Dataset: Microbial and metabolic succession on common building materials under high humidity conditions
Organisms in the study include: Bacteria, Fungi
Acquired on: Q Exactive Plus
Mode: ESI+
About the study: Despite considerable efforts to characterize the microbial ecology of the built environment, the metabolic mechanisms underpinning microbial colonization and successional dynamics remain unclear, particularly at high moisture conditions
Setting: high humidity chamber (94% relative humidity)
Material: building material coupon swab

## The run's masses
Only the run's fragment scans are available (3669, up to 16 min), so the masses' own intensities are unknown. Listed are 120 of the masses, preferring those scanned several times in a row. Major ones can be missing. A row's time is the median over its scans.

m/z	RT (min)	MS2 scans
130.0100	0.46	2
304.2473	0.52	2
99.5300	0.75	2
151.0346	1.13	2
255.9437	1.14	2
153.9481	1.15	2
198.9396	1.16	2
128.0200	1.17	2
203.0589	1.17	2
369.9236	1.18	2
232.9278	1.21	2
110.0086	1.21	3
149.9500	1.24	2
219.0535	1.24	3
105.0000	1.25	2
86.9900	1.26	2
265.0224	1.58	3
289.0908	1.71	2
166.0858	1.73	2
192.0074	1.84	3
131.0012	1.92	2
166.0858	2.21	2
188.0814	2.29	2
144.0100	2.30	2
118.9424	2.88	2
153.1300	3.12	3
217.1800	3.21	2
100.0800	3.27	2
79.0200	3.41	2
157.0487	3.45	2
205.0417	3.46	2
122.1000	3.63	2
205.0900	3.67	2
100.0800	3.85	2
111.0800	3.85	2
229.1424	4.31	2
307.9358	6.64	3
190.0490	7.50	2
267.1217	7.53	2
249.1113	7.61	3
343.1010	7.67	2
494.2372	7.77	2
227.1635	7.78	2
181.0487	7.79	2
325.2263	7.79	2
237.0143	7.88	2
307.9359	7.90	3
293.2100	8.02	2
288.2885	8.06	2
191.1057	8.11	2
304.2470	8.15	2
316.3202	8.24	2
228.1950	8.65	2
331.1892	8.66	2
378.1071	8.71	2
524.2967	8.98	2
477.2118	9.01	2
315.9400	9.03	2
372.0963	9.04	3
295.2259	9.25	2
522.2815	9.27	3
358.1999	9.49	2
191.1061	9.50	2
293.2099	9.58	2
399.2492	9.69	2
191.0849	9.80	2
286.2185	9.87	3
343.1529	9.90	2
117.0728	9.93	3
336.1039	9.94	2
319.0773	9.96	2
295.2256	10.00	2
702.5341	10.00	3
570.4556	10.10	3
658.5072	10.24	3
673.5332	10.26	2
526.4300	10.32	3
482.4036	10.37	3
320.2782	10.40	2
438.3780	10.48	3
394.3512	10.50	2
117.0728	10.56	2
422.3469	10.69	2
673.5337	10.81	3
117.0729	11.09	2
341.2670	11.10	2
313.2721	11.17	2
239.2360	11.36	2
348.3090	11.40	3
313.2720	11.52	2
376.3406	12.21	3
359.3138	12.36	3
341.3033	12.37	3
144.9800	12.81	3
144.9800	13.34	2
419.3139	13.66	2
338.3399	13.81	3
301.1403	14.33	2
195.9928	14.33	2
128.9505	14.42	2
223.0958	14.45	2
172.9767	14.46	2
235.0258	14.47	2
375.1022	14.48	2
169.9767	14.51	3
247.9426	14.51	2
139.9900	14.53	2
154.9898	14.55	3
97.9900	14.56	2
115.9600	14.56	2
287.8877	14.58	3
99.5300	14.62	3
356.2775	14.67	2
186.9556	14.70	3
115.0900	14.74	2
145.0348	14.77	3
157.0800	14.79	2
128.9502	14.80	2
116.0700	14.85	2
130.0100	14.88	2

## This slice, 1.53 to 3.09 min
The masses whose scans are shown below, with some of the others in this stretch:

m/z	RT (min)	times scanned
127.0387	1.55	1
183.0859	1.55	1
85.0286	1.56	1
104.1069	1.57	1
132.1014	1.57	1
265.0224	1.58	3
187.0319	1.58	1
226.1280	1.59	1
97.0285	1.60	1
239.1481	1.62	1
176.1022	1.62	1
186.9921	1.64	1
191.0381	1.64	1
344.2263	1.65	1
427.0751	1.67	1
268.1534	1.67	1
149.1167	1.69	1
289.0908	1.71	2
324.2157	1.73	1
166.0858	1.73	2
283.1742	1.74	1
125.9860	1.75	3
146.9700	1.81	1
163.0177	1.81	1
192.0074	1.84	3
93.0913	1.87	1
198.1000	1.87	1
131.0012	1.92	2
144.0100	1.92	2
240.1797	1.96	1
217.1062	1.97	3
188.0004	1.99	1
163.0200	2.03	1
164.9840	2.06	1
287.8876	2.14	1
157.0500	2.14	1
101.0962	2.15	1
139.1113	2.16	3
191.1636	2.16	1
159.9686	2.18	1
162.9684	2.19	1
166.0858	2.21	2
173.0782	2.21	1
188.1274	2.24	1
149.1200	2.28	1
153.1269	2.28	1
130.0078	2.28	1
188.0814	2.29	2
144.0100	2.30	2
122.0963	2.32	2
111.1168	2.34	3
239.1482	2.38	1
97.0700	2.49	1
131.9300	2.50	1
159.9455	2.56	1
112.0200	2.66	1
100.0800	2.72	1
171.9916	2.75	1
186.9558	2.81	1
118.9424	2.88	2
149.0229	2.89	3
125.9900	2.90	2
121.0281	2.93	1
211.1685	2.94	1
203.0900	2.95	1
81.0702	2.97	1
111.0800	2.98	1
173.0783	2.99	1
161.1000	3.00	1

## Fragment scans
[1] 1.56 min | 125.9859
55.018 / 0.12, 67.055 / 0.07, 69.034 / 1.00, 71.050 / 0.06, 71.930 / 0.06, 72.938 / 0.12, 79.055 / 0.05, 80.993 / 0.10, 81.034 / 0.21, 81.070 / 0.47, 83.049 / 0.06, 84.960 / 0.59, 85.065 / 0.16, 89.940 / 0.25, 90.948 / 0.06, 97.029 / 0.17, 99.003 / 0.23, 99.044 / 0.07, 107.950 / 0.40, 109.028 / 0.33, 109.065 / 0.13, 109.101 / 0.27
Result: Unassigned.

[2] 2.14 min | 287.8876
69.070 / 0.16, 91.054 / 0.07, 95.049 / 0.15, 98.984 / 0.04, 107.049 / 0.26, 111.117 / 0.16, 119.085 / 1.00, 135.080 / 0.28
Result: By mass alone: 69.070 C5H9+.

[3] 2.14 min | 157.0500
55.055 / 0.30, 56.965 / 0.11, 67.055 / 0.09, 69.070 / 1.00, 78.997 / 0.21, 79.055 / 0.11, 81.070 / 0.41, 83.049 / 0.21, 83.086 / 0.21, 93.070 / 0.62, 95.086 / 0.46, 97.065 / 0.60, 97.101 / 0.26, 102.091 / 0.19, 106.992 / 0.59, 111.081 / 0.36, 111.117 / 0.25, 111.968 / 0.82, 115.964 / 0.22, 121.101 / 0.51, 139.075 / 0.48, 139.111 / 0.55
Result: Neutral losses: C2H2O3 to 83.049. By mass alone: 97.065 C6H9O+, 83.049 C5H7O+, 81.070 C6H9+, 79.055 C6H7+, 69.070 C5H9+, 67.055 C5H7+, 55.055 C4H7+.

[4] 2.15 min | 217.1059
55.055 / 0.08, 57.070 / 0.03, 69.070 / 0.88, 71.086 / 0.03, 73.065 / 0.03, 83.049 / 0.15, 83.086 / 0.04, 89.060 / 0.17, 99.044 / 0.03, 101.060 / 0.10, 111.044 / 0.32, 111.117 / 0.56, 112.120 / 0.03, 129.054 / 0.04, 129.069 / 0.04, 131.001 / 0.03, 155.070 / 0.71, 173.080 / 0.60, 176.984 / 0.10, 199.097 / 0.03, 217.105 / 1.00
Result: Ranked ion formulas (unconfirmed): C10H17O5+ 0.87. The first would be C10H16O5 as [M+H]+. If C10H17O5+: assigned product ions: 173.080 C8H13O4+, 155.070 C8H11O3+, 129.054 C6H9O3+, 111.117 C8H15+, 111.044 C6H7O2+, 101.060 C5H9O2+, 89.060 C4H9O2+, 83.086 C6H11+, 83.049 C5H7O+, 69.070 C5H9+, 55.055 C4H7+. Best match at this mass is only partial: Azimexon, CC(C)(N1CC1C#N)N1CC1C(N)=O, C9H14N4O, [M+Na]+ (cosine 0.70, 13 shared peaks).

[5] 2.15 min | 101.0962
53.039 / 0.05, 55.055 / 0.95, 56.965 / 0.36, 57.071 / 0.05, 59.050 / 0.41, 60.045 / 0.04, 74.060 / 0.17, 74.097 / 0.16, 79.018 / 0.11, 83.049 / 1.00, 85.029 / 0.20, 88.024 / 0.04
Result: Ion formula C6H13O+; adduct and structure open. A better scan would help confirm this.

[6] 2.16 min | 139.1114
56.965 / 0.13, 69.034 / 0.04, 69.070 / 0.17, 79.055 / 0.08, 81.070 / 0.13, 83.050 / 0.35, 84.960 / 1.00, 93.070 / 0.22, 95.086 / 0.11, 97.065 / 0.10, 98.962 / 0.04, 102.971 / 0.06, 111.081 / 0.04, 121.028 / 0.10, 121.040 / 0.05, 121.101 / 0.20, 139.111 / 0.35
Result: Ion formula C9H15O+; adduct and structure open. Confidence 1.00.
Structure candidates for C9H14O [M+H]+, most likely first:
Trans,cis-2,6-Nonadienal, CCC=CCCC=CC=O, p=0.14
7-methyloct-6-en-1-yn-3-ol, C#CC(O)CCC=C(C)C, p=0.05
CC(C)C1C=CC(=O)CC1, p=0.05
other, p=0.76
Peak formulas, by exact mass:
69.034 C4H5O+ (loss of C5H10)
69.070 C5H9+ (loss of C4H6O)
79.055 C6H7+ (loss of C3H8O)
81.070 C6H9+ (loss of C3H6O)
83.050 C5H7O+ (loss of C4H8)
93.070 C7H9+ (loss of C2H6O)
95.086 C7H11+ (loss of C2H4O)
97.065 C6H9O+ (loss of C3H6)
111.081 C7H11O+ (loss of C2H4)
121.101 C9H13+ (loss of H2O)
139.111 C9H15O+ precursor

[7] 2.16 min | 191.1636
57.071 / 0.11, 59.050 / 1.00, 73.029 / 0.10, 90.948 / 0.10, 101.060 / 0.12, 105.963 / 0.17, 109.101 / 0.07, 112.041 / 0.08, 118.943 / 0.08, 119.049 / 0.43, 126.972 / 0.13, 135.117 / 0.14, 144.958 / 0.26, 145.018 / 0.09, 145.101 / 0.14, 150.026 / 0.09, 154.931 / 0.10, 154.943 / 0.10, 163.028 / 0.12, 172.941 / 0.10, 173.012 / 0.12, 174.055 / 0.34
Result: Ion C10H23O3+, likely [M+H]+ of C10H22O3; structure open. Some main peaks are unassigned, so the spectrum may be mixed.

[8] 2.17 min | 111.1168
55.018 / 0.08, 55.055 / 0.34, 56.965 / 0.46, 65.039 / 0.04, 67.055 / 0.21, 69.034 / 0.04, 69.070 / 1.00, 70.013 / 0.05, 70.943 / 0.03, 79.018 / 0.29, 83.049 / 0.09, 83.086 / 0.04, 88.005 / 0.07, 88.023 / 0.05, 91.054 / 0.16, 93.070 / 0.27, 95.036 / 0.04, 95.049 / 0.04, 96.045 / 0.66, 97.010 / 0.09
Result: Ion formula C8H15+; adduct and structure open. A better scan would help confirm this.

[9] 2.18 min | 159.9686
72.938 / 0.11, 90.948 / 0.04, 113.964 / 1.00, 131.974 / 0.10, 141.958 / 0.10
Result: Reads as inorganic or metal-containing ion. Confidence 0.80.

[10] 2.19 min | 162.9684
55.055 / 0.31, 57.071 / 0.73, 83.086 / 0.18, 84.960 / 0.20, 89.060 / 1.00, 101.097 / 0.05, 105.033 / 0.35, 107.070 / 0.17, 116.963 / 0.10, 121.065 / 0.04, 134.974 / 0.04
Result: Unassigned.

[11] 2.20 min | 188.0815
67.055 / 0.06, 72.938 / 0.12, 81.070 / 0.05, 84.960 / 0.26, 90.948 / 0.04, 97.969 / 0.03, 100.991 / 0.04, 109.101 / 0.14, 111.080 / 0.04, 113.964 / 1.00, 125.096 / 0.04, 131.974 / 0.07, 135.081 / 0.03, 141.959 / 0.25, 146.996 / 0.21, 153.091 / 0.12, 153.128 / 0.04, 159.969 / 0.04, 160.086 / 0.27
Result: Neutral losses: CO to 160.086. By mass alone: 160.086 C9H10N3+, 109.101 C8H13+, 67.055 C5H7+.

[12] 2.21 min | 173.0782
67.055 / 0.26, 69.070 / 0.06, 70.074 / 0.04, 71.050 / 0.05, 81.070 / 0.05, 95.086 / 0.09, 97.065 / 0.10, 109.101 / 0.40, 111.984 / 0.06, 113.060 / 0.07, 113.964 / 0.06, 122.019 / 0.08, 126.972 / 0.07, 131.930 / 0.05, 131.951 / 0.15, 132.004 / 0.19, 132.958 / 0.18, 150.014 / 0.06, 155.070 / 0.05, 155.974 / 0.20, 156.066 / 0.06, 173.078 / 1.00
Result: Tentative composition C6H14NaO4+. A better scan would help confirm this.

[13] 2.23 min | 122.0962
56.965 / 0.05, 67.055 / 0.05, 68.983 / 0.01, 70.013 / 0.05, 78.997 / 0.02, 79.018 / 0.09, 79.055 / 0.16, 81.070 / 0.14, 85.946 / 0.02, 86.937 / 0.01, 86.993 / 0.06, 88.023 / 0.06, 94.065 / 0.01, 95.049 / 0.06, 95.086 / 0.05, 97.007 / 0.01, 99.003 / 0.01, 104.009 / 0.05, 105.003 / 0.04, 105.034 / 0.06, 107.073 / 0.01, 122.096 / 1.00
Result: Ion formula C8H12N+; adduct and structure open. A better scan would help confirm this.

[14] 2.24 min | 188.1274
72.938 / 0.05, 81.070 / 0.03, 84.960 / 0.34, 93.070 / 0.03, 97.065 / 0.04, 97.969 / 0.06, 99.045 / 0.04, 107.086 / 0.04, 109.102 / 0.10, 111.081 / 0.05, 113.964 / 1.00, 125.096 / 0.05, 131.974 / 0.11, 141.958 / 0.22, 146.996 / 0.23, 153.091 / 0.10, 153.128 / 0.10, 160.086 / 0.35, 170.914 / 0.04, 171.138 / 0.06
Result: Ion C9H18NO3+, likely [M+NH4]+ of C9H14O3; structure open. Some main peaks are unassigned, so the spectrum may be mixed.

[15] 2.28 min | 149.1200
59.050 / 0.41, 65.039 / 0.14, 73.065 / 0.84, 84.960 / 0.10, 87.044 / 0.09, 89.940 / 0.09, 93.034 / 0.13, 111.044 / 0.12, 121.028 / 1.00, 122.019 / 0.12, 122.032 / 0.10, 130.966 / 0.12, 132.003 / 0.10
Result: Unassigned.

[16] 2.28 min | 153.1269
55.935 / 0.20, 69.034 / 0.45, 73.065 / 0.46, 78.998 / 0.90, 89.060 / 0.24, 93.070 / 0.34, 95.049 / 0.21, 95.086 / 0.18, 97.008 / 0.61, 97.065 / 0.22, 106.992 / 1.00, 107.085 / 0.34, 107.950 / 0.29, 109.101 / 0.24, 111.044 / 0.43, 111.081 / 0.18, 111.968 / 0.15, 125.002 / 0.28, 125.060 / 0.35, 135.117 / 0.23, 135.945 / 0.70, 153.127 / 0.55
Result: Ion C10H17O+, likely [M+H]+ of C10H16O; structure open. Some main peaks are unassigned, so the spectrum may be mixed.

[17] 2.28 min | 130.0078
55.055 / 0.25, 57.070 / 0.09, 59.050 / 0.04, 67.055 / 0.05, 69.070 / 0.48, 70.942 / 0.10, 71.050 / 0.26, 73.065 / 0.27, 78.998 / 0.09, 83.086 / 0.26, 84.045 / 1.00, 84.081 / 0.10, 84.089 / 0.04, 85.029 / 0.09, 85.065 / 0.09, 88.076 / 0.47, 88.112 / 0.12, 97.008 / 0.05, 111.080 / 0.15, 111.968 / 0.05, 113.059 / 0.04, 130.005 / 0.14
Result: By mass alone: 85.029 C4H5O2+.

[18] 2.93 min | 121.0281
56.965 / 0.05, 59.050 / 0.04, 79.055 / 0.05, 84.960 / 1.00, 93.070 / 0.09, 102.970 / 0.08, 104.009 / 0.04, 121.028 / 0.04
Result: Tentative composition C7H5O2+. A better scan would help confirm this. Some main peaks are unassigned, so the spectrum may be mixed.

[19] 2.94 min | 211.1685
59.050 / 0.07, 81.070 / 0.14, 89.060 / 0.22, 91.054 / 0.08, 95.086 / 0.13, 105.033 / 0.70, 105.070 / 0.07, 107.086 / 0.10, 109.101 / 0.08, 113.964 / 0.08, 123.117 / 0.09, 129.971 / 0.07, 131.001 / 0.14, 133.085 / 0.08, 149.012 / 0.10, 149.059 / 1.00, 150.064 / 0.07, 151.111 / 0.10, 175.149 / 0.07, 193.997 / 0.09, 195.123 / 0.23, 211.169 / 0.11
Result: Ion C13H23O2+, likely [M+H]+ of C13H22O2; structure open. Some main peaks are unassigned, so the spectrum may be mixed.

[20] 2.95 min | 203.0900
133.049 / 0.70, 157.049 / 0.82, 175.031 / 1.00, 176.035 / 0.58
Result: Tentative composition C9H15O5+. A better scan would help confirm this.

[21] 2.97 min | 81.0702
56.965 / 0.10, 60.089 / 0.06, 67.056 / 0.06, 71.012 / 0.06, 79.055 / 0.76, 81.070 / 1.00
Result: By mass alone: 79.055 C6H7+. Ranked ion formulas (unconfirmed): C6H9+ 0.42.

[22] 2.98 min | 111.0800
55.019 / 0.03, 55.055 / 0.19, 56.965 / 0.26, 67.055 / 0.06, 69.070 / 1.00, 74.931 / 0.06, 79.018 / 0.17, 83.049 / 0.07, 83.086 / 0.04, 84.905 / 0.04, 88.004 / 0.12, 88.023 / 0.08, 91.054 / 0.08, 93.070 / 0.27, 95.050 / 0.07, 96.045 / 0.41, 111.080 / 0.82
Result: Ion C7H11O+, likely [M+H]+ of C7H10O; structure open. Confidence 0.71. Class: Organooxygen compounds.
Structure candidates for C7H10O [M+H]+, most likely first:
hepta-3,5-dien-2-one, CC=CC=CC(C)=O, p=0.06
4-methylhexa-3,5-dien-2-one, C=CC(C)=CC(C)=O, p=0.06
other, p=0.88
Peak formulas, by exact mass:
55.055 C4H7+ (loss of C3H4O)
67.055 C5H7+ (loss of C2H4O)
69.070 C5H9+ (loss of C2H2O)
83.049 C5H7O+ (loss of C2H4)
83.086 C6H11+ (loss of CO)
93.070 C7H9+ (loss of H2O)
95.050 C6H7O+ (loss of CH4)
111.080 C7H11O+ precursor

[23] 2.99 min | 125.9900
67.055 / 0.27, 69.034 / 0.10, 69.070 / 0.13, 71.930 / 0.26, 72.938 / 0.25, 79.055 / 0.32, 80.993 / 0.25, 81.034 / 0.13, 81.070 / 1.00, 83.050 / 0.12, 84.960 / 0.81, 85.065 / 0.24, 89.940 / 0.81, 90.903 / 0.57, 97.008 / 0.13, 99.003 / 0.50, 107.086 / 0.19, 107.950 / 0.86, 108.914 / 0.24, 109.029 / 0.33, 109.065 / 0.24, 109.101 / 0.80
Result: Unassigned.

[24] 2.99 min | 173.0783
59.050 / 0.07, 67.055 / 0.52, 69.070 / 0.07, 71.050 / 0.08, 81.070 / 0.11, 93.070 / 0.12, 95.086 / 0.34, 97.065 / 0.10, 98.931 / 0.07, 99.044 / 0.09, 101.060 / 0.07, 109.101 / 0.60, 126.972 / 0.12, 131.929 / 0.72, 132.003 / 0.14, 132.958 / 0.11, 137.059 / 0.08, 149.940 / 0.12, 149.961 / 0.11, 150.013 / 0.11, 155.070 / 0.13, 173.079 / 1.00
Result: Tentative composition C6H14NaO4+. The call may need more than this one scan. Some main peaks are unassigned, so the spectrum may be mixed.

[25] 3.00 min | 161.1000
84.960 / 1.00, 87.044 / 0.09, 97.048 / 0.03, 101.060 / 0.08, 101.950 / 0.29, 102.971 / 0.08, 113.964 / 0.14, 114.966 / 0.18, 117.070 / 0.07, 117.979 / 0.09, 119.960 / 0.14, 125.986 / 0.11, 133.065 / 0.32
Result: Not annotated.

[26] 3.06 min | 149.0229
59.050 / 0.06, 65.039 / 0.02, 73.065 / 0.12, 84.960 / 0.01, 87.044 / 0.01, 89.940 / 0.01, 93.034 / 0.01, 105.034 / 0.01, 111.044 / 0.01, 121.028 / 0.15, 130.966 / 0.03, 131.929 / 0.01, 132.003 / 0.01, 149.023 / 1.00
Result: Ion formula C8H5O3+; adduct and structure open. A better scan would help confirm this.

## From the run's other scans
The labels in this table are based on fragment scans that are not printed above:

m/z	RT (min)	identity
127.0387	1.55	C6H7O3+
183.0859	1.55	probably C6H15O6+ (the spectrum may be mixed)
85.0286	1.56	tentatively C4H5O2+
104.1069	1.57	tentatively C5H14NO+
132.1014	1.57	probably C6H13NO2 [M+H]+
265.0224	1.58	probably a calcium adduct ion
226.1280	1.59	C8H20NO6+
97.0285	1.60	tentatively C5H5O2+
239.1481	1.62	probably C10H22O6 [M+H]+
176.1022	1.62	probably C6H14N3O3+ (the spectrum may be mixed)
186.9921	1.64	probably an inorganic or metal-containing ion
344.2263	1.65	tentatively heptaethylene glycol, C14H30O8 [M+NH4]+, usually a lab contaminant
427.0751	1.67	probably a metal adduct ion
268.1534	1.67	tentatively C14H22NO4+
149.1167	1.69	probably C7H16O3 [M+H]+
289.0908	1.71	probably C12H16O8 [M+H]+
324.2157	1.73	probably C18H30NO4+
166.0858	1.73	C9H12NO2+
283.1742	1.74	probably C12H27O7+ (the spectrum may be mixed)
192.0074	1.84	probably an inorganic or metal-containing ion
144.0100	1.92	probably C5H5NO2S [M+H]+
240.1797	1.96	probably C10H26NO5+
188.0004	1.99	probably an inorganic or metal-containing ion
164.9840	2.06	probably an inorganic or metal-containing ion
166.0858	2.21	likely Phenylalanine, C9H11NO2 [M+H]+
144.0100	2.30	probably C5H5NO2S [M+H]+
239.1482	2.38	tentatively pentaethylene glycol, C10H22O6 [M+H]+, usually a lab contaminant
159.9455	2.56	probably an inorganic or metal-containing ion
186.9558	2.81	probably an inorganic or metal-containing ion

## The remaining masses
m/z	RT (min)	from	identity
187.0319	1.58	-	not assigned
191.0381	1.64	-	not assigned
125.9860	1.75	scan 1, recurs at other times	not assigned (perhaps background, or a peak's tail)
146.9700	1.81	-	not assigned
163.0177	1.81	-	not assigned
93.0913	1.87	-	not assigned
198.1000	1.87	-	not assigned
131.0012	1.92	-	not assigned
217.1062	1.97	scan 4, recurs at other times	not assigned (perhaps background, or a peak's tail)
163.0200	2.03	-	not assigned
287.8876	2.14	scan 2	not assigned
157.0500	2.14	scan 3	not assigned
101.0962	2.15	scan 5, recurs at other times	probably C6H13O+ (perhaps background, or a peak's tail)
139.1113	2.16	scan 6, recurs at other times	C9H15O+ (perhaps background, or a peak's tail)
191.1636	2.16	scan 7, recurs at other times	probably C10H22O3 [M+H]+ (the spectrum may be mixed) (perhaps background, or a peak's tail)
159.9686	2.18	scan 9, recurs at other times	probably an inorganic or metal-containing ion (perhaps background, or a peak's tail)
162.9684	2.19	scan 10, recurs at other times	not assigned (perhaps background, or a peak's tail)
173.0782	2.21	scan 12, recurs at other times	tentatively C6H14NaO4+ (perhaps background, or a peak's tail)
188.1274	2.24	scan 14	probably C9H14O3 [M+NH4]+ (the spectrum may be mixed)
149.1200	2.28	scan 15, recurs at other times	not assigned (perhaps background, or a peak's tail)
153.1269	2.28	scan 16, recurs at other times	probably C10H16O [M+H]+ (the spectrum may be mixed) (perhaps background, or a peak's tail)
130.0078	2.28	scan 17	not assigned
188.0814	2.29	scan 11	not assigned
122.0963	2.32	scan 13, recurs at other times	probably C8H12N+ (perhaps background, or a peak's tail)
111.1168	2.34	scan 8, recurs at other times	probably C8H15+ (perhaps background, or a peak's tail)
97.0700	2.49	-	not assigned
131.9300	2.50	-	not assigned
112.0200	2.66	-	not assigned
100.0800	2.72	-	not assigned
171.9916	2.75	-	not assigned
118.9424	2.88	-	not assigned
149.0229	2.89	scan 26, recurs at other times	probably C8H5O3+ (perhaps background, or a peak's tail)
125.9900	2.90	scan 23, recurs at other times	not assigned (perhaps background, or a peak's tail)
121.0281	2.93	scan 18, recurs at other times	tentatively C7H5O2+ (the spectrum may be mixed) (perhaps background, or a peak's tail)
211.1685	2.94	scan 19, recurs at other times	probably C13H22O2 [M+H]+ (the spectrum may be mixed) (perhaps background, or a peak's tail)
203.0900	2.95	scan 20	tentatively C9H15O5+
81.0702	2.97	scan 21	not assigned
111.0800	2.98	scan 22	probably C7H10O [M+H]+
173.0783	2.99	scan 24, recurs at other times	tentatively C6H14NaO4+ (the spectrum may be mixed) (perhaps background, or a peak's tail)
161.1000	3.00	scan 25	not assigned